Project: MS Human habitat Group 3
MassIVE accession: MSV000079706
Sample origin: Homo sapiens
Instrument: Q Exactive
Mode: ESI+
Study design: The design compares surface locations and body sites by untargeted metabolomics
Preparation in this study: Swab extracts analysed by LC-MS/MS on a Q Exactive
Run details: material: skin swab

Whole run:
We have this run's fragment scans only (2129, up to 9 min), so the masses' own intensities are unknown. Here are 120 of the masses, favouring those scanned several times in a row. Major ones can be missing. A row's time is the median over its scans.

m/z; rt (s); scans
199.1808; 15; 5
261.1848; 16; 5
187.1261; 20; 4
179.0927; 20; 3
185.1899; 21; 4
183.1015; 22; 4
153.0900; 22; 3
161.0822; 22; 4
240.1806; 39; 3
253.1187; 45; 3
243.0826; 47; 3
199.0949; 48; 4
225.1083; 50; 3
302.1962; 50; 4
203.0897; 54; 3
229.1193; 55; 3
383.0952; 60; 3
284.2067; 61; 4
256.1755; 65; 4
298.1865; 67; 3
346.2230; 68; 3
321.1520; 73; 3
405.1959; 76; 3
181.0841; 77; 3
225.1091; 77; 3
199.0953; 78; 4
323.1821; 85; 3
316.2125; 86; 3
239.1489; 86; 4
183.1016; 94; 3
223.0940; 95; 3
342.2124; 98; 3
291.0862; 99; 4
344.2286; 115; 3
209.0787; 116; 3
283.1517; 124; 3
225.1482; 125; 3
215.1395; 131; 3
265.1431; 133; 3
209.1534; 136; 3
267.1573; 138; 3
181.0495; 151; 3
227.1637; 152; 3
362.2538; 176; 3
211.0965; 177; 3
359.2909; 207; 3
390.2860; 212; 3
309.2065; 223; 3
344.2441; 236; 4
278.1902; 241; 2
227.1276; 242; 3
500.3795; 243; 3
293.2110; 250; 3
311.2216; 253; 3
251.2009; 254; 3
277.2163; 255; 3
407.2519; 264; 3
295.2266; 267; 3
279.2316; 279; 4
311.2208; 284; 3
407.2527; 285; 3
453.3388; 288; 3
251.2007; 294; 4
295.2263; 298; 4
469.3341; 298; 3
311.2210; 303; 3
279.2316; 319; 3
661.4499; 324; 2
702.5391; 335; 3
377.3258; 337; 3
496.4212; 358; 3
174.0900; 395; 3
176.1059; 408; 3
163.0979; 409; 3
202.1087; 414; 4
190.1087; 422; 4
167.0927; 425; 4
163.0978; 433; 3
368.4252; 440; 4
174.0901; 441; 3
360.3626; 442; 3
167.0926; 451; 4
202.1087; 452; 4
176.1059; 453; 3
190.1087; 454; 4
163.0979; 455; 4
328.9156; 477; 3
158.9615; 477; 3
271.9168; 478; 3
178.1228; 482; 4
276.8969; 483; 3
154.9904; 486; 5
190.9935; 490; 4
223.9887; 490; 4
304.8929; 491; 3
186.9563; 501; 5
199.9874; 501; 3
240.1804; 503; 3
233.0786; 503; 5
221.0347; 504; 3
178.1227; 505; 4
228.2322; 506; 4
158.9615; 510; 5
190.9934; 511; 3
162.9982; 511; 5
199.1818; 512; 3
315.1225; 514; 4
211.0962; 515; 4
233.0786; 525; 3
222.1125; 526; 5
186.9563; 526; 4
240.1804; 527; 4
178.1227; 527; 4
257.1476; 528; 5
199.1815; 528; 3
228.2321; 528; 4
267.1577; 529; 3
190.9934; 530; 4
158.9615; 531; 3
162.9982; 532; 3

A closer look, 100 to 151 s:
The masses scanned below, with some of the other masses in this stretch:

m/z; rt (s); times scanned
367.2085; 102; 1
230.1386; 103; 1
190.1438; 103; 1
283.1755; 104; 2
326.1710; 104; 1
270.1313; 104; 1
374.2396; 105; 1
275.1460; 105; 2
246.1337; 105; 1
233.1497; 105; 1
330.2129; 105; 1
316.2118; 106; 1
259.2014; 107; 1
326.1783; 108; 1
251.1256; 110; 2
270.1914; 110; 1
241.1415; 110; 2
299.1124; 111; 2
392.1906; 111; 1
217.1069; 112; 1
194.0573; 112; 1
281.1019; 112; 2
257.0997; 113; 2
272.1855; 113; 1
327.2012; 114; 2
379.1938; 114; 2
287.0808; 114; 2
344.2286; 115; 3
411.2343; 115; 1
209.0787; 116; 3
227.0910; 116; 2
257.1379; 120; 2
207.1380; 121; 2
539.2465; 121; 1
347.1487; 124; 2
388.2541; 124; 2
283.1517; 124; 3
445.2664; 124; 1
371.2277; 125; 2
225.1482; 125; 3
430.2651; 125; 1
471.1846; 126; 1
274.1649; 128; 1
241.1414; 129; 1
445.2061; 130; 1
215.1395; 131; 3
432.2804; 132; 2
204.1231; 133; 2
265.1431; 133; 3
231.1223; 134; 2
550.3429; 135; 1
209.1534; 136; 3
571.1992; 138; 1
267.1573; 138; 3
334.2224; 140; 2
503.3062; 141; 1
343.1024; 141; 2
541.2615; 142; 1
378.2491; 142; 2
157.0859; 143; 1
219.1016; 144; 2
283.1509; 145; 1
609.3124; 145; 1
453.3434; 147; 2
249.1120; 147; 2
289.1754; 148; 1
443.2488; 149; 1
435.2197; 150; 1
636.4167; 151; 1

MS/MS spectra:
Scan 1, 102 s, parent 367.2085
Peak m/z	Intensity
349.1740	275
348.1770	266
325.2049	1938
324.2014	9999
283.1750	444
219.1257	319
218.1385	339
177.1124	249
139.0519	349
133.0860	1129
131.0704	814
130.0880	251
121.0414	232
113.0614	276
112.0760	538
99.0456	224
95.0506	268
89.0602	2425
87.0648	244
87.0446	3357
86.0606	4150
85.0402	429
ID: Fragments with one fitting formula: 112.0760 C6H10NO+, 89.0602 C4H9O2+, 87.0446 C4H7O2+, 86.0606 C4H8NO+. No formula scored well. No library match.

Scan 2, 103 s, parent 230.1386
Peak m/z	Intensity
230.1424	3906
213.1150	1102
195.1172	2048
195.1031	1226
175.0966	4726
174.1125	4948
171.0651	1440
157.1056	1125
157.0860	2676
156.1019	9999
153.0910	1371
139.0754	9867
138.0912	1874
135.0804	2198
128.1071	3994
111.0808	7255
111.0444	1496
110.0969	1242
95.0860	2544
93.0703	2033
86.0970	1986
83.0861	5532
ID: The ion is C11H20NO4+. Confidence 0.99.
Annotated peaks:
  175.0966: C8H15O4+
  174.1125: C8H16NO3+
  171.0651: C8H11O4+
  157.0860: C8H13O3+
  156.1019: C8H14NO2+
  153.0910: C9H13O2+
  139.0754: C8H11O2+
  135.0804: C9H11O+
  111.0808: C7H11O+
  111.0444: C6H7O2+
  95.0860: C7H11+
  93.0703: C7H9+
  83.0861: C6H11+

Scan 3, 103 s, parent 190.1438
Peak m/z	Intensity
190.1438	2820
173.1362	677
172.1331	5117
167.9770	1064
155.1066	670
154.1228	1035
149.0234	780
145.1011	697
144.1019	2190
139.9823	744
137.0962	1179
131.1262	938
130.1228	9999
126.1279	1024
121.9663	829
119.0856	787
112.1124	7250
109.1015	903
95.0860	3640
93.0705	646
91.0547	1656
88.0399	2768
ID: C9H20NO3+; most likely C9H19NO3 as [M+H]+. No structure assigned. Confidence 0.99. Class: Carboxylic acids and derivatives.
Annotated peaks:
  190.1438: C9H20NO3+ precursor
  172.1331: C9H18NO2+
  155.1066: C9H15O2+
  154.1228: C9H16NO+
  144.1019: C7H14NO2+
  137.0962: C9H13O+
  130.1228: C7H16NO+
  126.1279: C8H16N+
  119.0856: C9H11+
  112.1124: C7H14N+
  109.1015: C8H13+
  95.0860: C7H11+
  93.0705: C7H9+
  91.0547: C7H7+
  88.0399: C3H6NO2+
Structure candidates for C9H19NO3 [M+H]+, most likely first:
  CCCCCC(O)C(N)CC(=O)O (in silico): 0.13
  something else: 0.87

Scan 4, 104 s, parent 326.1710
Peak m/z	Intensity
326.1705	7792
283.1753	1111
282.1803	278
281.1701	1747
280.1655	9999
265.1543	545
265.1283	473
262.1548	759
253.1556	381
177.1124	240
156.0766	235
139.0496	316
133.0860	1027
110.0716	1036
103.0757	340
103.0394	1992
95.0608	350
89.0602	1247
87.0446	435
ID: C15H24N3O5+; most likely C15H23N3O5 as [M+H]+. No structure assigned. Confidence 0.79. Class: Carboxylic acids and derivatives.
Annotated peaks:
  326.1705: C15H24N3O5+ precursor
  280.1655: C14H22N3O3+
  265.1543: C14H21N2O3+
  262.1548: C14H20N3O2+
  110.0716: C5H8N3+
  103.0394: C4H7O3+
  89.0602: C4H9O2+
  87.0446: C4H7O2+
Structure candidates for C15H23N3O5 [M+H]+, most likely first:
  O=C(O)CCCCCCCC(=O)NC(Cc1cnc[nH]1)C(=O)O (in silico): 0.20
  something else: 0.80

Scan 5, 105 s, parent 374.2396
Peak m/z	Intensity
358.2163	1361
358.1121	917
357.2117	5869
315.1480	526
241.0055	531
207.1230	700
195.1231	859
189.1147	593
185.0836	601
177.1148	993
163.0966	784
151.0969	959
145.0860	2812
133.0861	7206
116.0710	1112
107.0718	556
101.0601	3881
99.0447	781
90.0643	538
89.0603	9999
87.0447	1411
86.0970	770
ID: C15H36NO9+; most likely C15H32O9 as [M+NH4]+. No structure assigned. Confidence 0.98. Class: Glycerolipids.
Annotated peaks:
  357.2117: C15H33O9+
  195.1231: C8H19O5+
  163.0966: C7H15O4+
  151.0969: C6H15O4+
  145.0860: C7H13O3+
  101.0601: C5H9O2+
  99.0447: C5H7O2+
  89.0603: C4H9O2+
  87.0447: C4H7O2+
Structure candidates for C15H32O9 [M+NH4]+, most likely first:
  1,3-bis[2-[2-(2-hydroxyethoxy)ethoxy]ethoxy]propan-2-ol, OCCOCCOCCOCC(O)COCCOCCOCCO: 0.10
  OCCOCCOCCOCCOCC(O)COCCOCCO (in silico): 0.05
  something else: 0.85

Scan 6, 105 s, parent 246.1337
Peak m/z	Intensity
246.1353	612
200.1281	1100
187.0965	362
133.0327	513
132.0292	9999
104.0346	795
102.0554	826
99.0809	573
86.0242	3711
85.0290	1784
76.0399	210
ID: C11H20NO5+; most likely C11H19NO5 as [M+H]+. No structure assigned. Confidence 0.98. Class: Carboxylic acids and derivatives.
Annotated peaks:
  246.1353: C11H20NO5+ precursor
  200.1281: C10H18NO3+
  132.0292: C4H6NO4+
  104.0346: C3H6NO3+
  102.0554: C4H8NO2+
  99.0809: C6H11O+
  86.0242: C3H4NO2+
  85.0290: C4H5O2+
Structure candidates for C11H19NO5 [M+H]+, most likely first:
  CCCCCC(=O)CC(NCC(=O)O)C(=O)O (in silico): 0.20
  something else: 0.80

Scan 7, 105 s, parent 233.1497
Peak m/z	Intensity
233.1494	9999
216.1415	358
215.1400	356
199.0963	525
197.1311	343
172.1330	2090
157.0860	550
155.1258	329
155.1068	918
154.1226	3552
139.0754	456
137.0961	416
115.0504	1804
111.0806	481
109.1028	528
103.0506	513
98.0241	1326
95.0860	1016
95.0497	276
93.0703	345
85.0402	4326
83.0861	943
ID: The ion is C10H21N2O4+. Confidence 0.99.
Annotated peaks:
  233.1494: C10H21N2O4+ precursor
  215.1400: C10H19N2O3+
  172.1330: C9H18NO2+
  157.0860: C8H13O3+
  155.1068: C9H15O2+
  154.1226: C9H16NO+
  139.0754: C8H11O2+
  137.0961: C9H13O+
  115.0504: C4H7N2O2+
  111.0806: C7H11O+
  103.0506: C3H7N2O2+
  98.0241: C4H4NO2+
  95.0860: C7H11+
  95.0497: C6H7O+
  93.0703: C7H9+
  85.0402: C3H5N2O+
  83.0861: C6H11+

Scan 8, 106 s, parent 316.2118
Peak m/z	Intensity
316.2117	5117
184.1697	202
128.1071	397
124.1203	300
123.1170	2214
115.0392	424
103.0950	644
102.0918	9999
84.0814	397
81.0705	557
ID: C16H30NO5+; most likely C16H29NO5 as [M+H]+. No structure assigned. Confidence 0.92. Class: Fatty Acyls.
Annotated peaks:
  316.2117: C16H30NO5+ precursor
  123.1170: C9H15+
  115.0392: C5H7O3+
  102.0918: C5H12NO+
  81.0705: C6H9+
Structure candidates for C16H29NO5 [M+H]+, most likely first:
  COC(=O)CCC(=O)OCCN1C(C)(C)CC(O)CC1(C)C: 0.11
  CC1(C)CC(OC(=O)CCCC(=O)O)CC(C)(C)N1CCO (in silico): 0.03
  COC(=O)CCC(=O)OC1CC(C)(C)N(CCO)C(C)(C)C1 (in silico): 0.03
  something else: 0.83

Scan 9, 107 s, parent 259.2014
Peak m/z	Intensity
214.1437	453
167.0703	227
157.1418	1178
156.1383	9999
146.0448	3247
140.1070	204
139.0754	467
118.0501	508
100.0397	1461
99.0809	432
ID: Tentative composition C13H27N2O3+. Confidence 0.54.
Annotated peaks:
  214.1437: C11H20NO3+
  156.1383: C9H18NO+
  139.0754: C8H11O2+
  118.0501: C4H8NO3+
  100.0397: C4H6NO2+
  99.0809: C6H11O+
Structure candidates for C13H26N2O3 [M+H]+, most likely first:
  2-[3-(hexanoylamino)propyl-dimethylazaniumyl]acetate, CCCCCC(=O)NCCC[N+](C)(C)CC(=O)[O-]: 0.44
  something else: 0.56

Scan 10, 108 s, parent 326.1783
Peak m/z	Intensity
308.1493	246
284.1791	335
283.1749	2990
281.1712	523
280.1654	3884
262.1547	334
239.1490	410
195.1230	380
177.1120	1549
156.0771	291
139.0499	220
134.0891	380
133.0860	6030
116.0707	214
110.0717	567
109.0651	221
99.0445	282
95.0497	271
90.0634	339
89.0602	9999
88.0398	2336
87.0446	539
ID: Fragments with one fitting formula: 89.0602 C4H9O2+, 88.0398 C3H6NO2+, 87.0446 C4H7O2+. No formula scored well. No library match.

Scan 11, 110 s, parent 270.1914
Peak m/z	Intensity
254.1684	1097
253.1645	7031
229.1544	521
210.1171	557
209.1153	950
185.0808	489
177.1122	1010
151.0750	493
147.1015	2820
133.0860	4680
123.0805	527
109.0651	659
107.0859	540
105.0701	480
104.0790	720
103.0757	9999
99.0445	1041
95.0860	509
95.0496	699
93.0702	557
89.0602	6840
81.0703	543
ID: [M+NH4]+ of C11H24O6, probably 2,5,8,11,14-Pentaoxahexadecan-16-ol, COCCOCCOCCOCCOCCO. Confidence 0.71.
Annotated peaks:
  253.1645: C11H25O6+
  177.1122: C8H17O4+
  147.1015: C7H15O3+ (*CCOCCOCCOC)
  109.0651: C7H9O+
  107.0859: C8H11+
  105.0701: C8H9+
  103.0757: C5H11O2+ (*CCOCCOC)
  99.0445: C5H7O2+
  95.0860: C7H11+
  95.0496: C6H7O+
  93.0702: C7H9+
  89.0602: C4H9O2+
  81.0703: C6H9+
Structure candidates for C11H24O6 [M+NH4]+, most likely first:
  2,5,8,11,14-Pentaoxahexadecan-16-ol, COCCOCCOCCOCCOCCO: 0.71
  something else: 0.29

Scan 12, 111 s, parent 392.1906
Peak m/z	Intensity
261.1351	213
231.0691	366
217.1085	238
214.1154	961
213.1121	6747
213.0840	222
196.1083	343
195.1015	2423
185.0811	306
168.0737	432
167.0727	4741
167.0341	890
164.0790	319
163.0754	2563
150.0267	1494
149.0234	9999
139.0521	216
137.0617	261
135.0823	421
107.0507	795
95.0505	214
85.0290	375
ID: The ion is C17H30NO9+. Confidence 1.00. Class: Organooxygen compounds.
Annotated peaks:
  213.1121: C11H17O4+
  195.1015: C11H15O3+
  167.0727: C12H9N+•
  167.0341: C8H7O4+
  163.0754: C10H11O2+
  149.0234: C8H5O3+

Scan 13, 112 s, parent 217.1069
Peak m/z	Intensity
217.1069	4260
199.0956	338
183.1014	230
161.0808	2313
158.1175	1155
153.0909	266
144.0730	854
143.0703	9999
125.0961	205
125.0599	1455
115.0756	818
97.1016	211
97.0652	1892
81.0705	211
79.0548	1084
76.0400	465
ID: C10H17O5+; most likely C10H16O5 as [M+H]+. No structure assigned. Confidence 0.77.
Annotated peaks:
  217.1069: C10H17O5+ precursor
  161.0808: C7H13O4+
  143.0703: C7H11O3+
  125.0599: C7H9O2+
  115.0756: C6H11O2+
  97.0652: C6H9O+
  79.0548: C6H7+

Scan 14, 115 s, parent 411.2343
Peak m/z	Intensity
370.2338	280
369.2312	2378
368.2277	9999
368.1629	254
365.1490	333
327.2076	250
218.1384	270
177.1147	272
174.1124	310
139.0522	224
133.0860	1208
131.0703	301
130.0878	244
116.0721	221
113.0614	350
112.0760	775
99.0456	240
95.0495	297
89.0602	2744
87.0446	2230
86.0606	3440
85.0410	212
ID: Fragments with one fitting formula: 112.0760 C6H10NO+, 89.0602 C4H9O2+, 87.0446 C4H7O2+, 86.0606 C4H8NO+. Candidate ion formulas, none certain: C17H35N2O9+, score 0.13. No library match.

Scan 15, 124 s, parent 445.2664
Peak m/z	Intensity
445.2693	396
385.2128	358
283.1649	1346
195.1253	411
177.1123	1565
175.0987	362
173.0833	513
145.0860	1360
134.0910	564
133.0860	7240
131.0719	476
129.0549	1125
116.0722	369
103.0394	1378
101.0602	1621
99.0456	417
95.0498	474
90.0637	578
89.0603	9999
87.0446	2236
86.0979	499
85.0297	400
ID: Tentative composition C19H41O11+. Confidence 0.54.
Annotated peaks:
  445.2693: C19H41O11+ precursor
  177.1123: C8H17O4+
  145.0860: C7H13O3+
  129.0549: C6H9O3+
  103.0394: C4H7O3+
  101.0602: C5H9O2+
  95.0498: C6H7O+
  89.0603: C4H9O2+
  87.0446: C4H7O2+

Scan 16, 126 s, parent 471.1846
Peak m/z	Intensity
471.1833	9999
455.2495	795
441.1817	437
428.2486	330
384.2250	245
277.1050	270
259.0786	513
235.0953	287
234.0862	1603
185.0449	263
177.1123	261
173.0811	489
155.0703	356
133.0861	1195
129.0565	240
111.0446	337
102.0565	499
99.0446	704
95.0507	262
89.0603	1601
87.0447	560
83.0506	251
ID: Fragments with one fitting formula: 111.0446 C6H7O2+, 99.0446 C5H7O2+, 89.0603 C4H9O2+, 87.0447 C4H7O2+. No formula scored well. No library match.

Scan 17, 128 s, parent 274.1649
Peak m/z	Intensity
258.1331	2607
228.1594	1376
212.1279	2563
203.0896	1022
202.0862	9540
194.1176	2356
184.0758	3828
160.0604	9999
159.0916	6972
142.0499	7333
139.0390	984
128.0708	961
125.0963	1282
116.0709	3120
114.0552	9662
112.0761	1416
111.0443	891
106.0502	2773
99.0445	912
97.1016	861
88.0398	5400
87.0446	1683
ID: Mass differences fit CH2O2 to 228.1594. Fragments with one fitting formula: 159.0916 C10H11N2+, 142.0499 C6H8NO3+, 128.0708 C6H10NO2+, 125.0963 C8H13O+, 116.0709 C5H10NO2+, 114.0552 C5H8NO2+, 112.0761 C6H10NO+, 111.0443 C6H7O2+, 106.0502 C3H8NO3+, 99.0445 C5H7O2+, 97.1016 C7H13+, 88.0398 C3H6NO2+, 87.0446 C4H7O2+. No formula scored well. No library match.

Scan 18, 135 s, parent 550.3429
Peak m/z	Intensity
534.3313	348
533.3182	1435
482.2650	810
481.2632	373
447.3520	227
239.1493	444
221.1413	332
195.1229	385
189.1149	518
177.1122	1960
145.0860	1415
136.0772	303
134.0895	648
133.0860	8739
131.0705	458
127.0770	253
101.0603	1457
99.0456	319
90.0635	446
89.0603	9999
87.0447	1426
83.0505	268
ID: Tentatively OCCOCCOCCOCC(COCCOCCO)(COCCOCCO)COCCOCCO or a related isomer (C23H48O13, [M+NH4]+). Confidence 0.51.
Annotated peaks:
  533.3182: C23H49O13+
  239.1493: C10H23O6+
  177.1122: C8H17O4+
  145.0860: C7H13O3+
  131.0705: C6H11O3+
  101.0603: C5H9O2+
  89.0603: C4H9O2+
  87.0447: C4H7O2+

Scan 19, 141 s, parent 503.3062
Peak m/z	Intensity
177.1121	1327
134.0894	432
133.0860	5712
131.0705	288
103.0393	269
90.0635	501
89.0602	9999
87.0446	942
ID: Putatively undecaethylene glycol (C22H46O12, [M+H]+): OCCOCCOCCOCCOCCOCCOCCOCCOCCOCCOCCO.
Annotated peaks:
  177.1121: C8H17O4+ (*CCOCCOCCOCCO)
  131.0705: C6H11O3+
  89.0602: C4H9O2+ (*CCOCCO)
  87.0446: C4H7O2+

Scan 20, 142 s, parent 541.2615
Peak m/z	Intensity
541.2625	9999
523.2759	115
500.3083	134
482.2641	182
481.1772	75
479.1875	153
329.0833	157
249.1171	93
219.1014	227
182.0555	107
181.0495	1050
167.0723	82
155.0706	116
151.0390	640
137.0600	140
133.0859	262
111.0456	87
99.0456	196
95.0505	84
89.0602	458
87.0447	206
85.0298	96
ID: Appears at about the same time as scan 19, and together they fit one molecule, C22H46O12, as [M+H]+ there and [M+K]+ here. [M+K]+ of C22H46O12, probably undecaethylene glycol, OCCOCCOCCOCCOCCOCCOCCOCCOCCOCCOCCO. Confidence 0.87. Class: Organooxygen compounds. Another ion of the same compound would help confirm this.
Annotated peaks:
  541.2625: C22H46KO12+ precursor
  479.1875: C19H36KO11+
  219.1014: C13H15O3+
  181.0495: C9H9O4+
  155.0706: C8H11O3+
  151.0390: C8H7O3+
  137.0600: C8H9O2+
  89.0602: C4H9O2+ (*CCOCCO)
  87.0447: C4H7O2+

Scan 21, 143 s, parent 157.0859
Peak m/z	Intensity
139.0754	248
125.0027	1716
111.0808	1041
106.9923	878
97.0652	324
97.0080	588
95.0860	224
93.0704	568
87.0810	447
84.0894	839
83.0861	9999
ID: C8H13O3+; most likely C8H12O3 as [M+H]+. No structure assigned. Confidence 0.87.
Annotated peaks:
  111.0808: C7H11O+
  93.0704: C7H9+
  87.0810: C5H11O+
  83.0861: C6H11+

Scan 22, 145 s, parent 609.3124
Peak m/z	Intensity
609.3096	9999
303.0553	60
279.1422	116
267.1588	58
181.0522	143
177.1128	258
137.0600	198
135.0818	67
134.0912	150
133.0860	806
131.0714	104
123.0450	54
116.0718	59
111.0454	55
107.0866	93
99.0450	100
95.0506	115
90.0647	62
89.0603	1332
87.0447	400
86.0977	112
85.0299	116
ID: Tentative composition C26H50NaO14+. Another ion of the same compound would help confirm this. Confidence 0.72.
Annotated peaks:
  609.3096: C26H50NaO14+ precursor
  303.0553: C8H15O12+
  267.1588: C15H23O4+
  177.1128: C8H17O4+
  137.0600: C8H9O2+
  131.0714: C6H11O3+
  123.0450: C7H7O2+
  107.0866: C8H11+
  99.0450: C5H7O2+
  89.0603: C4H9O2+
  87.0447: C4H7O2+

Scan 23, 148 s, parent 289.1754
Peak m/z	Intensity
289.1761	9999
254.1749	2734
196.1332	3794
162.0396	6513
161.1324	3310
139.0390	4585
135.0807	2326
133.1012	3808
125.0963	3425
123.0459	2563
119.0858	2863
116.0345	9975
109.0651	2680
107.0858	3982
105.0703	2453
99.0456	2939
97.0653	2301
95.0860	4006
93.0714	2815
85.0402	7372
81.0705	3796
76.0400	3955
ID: Fragments with one fitting formula: 161.1324 C12H17+, 125.0963 C8H13O+, 119.0858 C9H11+, 116.0345 C4H6NO3+, 109.0651 C7H9O+, 107.0858 C8H11+, 105.0703 C8H9+, 97.0653 C6H9O+, 95.0860 C7H11+, 85.0402 C3H5N2O+, 81.0705 C6H9+, 76.0400 C2H6NO2+. No formula scored well. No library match.

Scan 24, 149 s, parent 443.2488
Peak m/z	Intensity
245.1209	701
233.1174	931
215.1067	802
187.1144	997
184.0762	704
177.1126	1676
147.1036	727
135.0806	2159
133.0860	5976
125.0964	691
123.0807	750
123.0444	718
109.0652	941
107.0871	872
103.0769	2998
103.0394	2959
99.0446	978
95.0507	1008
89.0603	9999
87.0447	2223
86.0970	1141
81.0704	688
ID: Fragments with one fitting formula: 125.0964 C8H13O+, 123.0444 C7H7O2+, 109.0652 C7H9O+, 103.0394 C4H7O3+, 99.0446 C5H7O2+, 89.0603 C4H9O2+, 87.0447 C4H7O2+, 86.0970 C5H12N+, 81.0704 C6H9+. No formula scored well. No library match.

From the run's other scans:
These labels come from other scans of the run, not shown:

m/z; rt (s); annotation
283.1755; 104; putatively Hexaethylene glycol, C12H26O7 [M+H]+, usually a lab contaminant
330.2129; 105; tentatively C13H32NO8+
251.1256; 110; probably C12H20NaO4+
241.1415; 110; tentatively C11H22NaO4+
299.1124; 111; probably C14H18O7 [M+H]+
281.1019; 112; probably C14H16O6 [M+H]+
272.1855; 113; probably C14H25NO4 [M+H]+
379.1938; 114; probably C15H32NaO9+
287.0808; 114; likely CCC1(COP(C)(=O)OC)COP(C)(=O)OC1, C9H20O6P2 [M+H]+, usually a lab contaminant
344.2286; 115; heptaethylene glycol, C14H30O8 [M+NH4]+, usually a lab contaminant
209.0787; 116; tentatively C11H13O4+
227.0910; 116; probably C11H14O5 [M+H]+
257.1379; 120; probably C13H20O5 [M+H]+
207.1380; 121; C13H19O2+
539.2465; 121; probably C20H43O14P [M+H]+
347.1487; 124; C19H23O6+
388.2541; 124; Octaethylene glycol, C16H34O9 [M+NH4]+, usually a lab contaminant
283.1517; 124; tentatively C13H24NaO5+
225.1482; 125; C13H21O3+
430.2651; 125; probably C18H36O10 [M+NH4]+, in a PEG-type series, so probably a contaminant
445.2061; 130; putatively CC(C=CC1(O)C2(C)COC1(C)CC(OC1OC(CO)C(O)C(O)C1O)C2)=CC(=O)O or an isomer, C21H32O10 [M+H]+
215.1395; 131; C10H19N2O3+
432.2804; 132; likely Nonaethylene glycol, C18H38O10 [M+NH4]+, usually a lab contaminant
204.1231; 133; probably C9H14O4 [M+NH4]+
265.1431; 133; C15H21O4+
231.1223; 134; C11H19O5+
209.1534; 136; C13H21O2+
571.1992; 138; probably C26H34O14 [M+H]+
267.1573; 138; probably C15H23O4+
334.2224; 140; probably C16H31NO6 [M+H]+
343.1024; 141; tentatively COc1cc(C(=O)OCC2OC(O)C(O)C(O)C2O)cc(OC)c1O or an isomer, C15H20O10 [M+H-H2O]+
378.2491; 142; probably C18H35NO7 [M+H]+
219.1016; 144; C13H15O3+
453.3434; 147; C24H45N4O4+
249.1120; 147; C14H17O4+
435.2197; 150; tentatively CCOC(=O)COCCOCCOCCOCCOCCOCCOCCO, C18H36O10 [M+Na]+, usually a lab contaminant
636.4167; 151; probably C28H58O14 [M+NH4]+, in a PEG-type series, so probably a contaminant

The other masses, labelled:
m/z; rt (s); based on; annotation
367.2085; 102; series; likely a PEG-type polymer or detergent, in a series 44.026 Da apart in neutral mass
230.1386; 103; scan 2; C11H20NO4+
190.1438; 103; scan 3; probably C9H19NO3 [M+H]+
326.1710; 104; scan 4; probably C15H23N3O5 [M+H]+
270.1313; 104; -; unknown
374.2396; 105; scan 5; probably C15H32O9 [M+NH4]+
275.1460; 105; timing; probably [M+Na]+ of the molecule that gives 270.1914 (likely 2,5,8,11,14-Pentaoxahexadecan-16-ol), usually a lab contaminant
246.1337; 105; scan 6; probably C11H19NO5 [M+H]+
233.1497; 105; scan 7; C10H21N2O4+
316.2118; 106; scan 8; probably C16H29NO5 [M+H]+
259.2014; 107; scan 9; tentatively C13H27N2O3+
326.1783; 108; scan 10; unknown
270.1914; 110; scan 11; likely 2,5,8,11,14-Pentaoxahexadecan-16-ol, C11H24O6 [M+NH4]+, usually a lab contaminant
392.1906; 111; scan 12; C17H30NO9+
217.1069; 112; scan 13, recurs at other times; probably C10H16O5 [M+H]+ (perhaps background, or a peak's tail)
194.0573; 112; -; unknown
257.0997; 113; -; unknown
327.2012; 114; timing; probably [M+H]+ of the molecule that gives 344.2286 (heptaethylene glycol), usually a lab contaminant
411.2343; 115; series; likely a PEG-type polymer or detergent, in a series 44.026 Da apart in neutral mass
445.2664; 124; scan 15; tentatively C19H41O11+
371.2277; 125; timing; probably [M+H]+ of the molecule that gives 388.2541 (Octaethylene glycol), usually a lab contaminant
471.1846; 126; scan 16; unknown
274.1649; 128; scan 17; unknown
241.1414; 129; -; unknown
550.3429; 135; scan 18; tentatively OCCOCCOCCOCC(COCCOCCO)(COCCOCCO)COCCOCCO or an isomer, C23H48O13 [M+NH4]+, usually a lab contaminant
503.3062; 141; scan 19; putatively undecaethylene glycol, C22H46O12 [M+H]+, usually a lab contaminant
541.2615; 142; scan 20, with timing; probably [M+K]+ of the molecule that gives 503.3062 (putatively undecaethylene glycol), usually a lab contaminant
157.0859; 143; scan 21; probably C8H12O3 [M+H]+
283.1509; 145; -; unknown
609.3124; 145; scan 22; tentatively C26H50NaO14+
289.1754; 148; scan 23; unknown
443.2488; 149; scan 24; unknown

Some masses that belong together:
- At 110 s, 2 masses probably come from one molecule, likely 2,5,8,11,14-Pentaoxahexadecan-16-ol (C11H24O6), usually a lab contaminant: 270.1914 [M+NH4]+ and 275.1460 [M+Na]+.
- At 115 s, 2 masses probably come from one molecule, heptaethylene glycol (C14H30O8), usually a lab contaminant: 344.2286 [M+NH4]+ and 327.2012 [M+H]+.
- At 124 s, 2 masses probably come from one molecule, Octaethylene glycol (C16H34O9), usually a lab contaminant: 388.2541 [M+NH4]+ and 371.2277 [M+H]+.
- At 141 s, 2 masses probably come from one molecule, putatively undecaethylene glycol (C22H46O12), usually a lab contaminant: 503.3062 [M+H]+ and 541.2615 [M+K]+.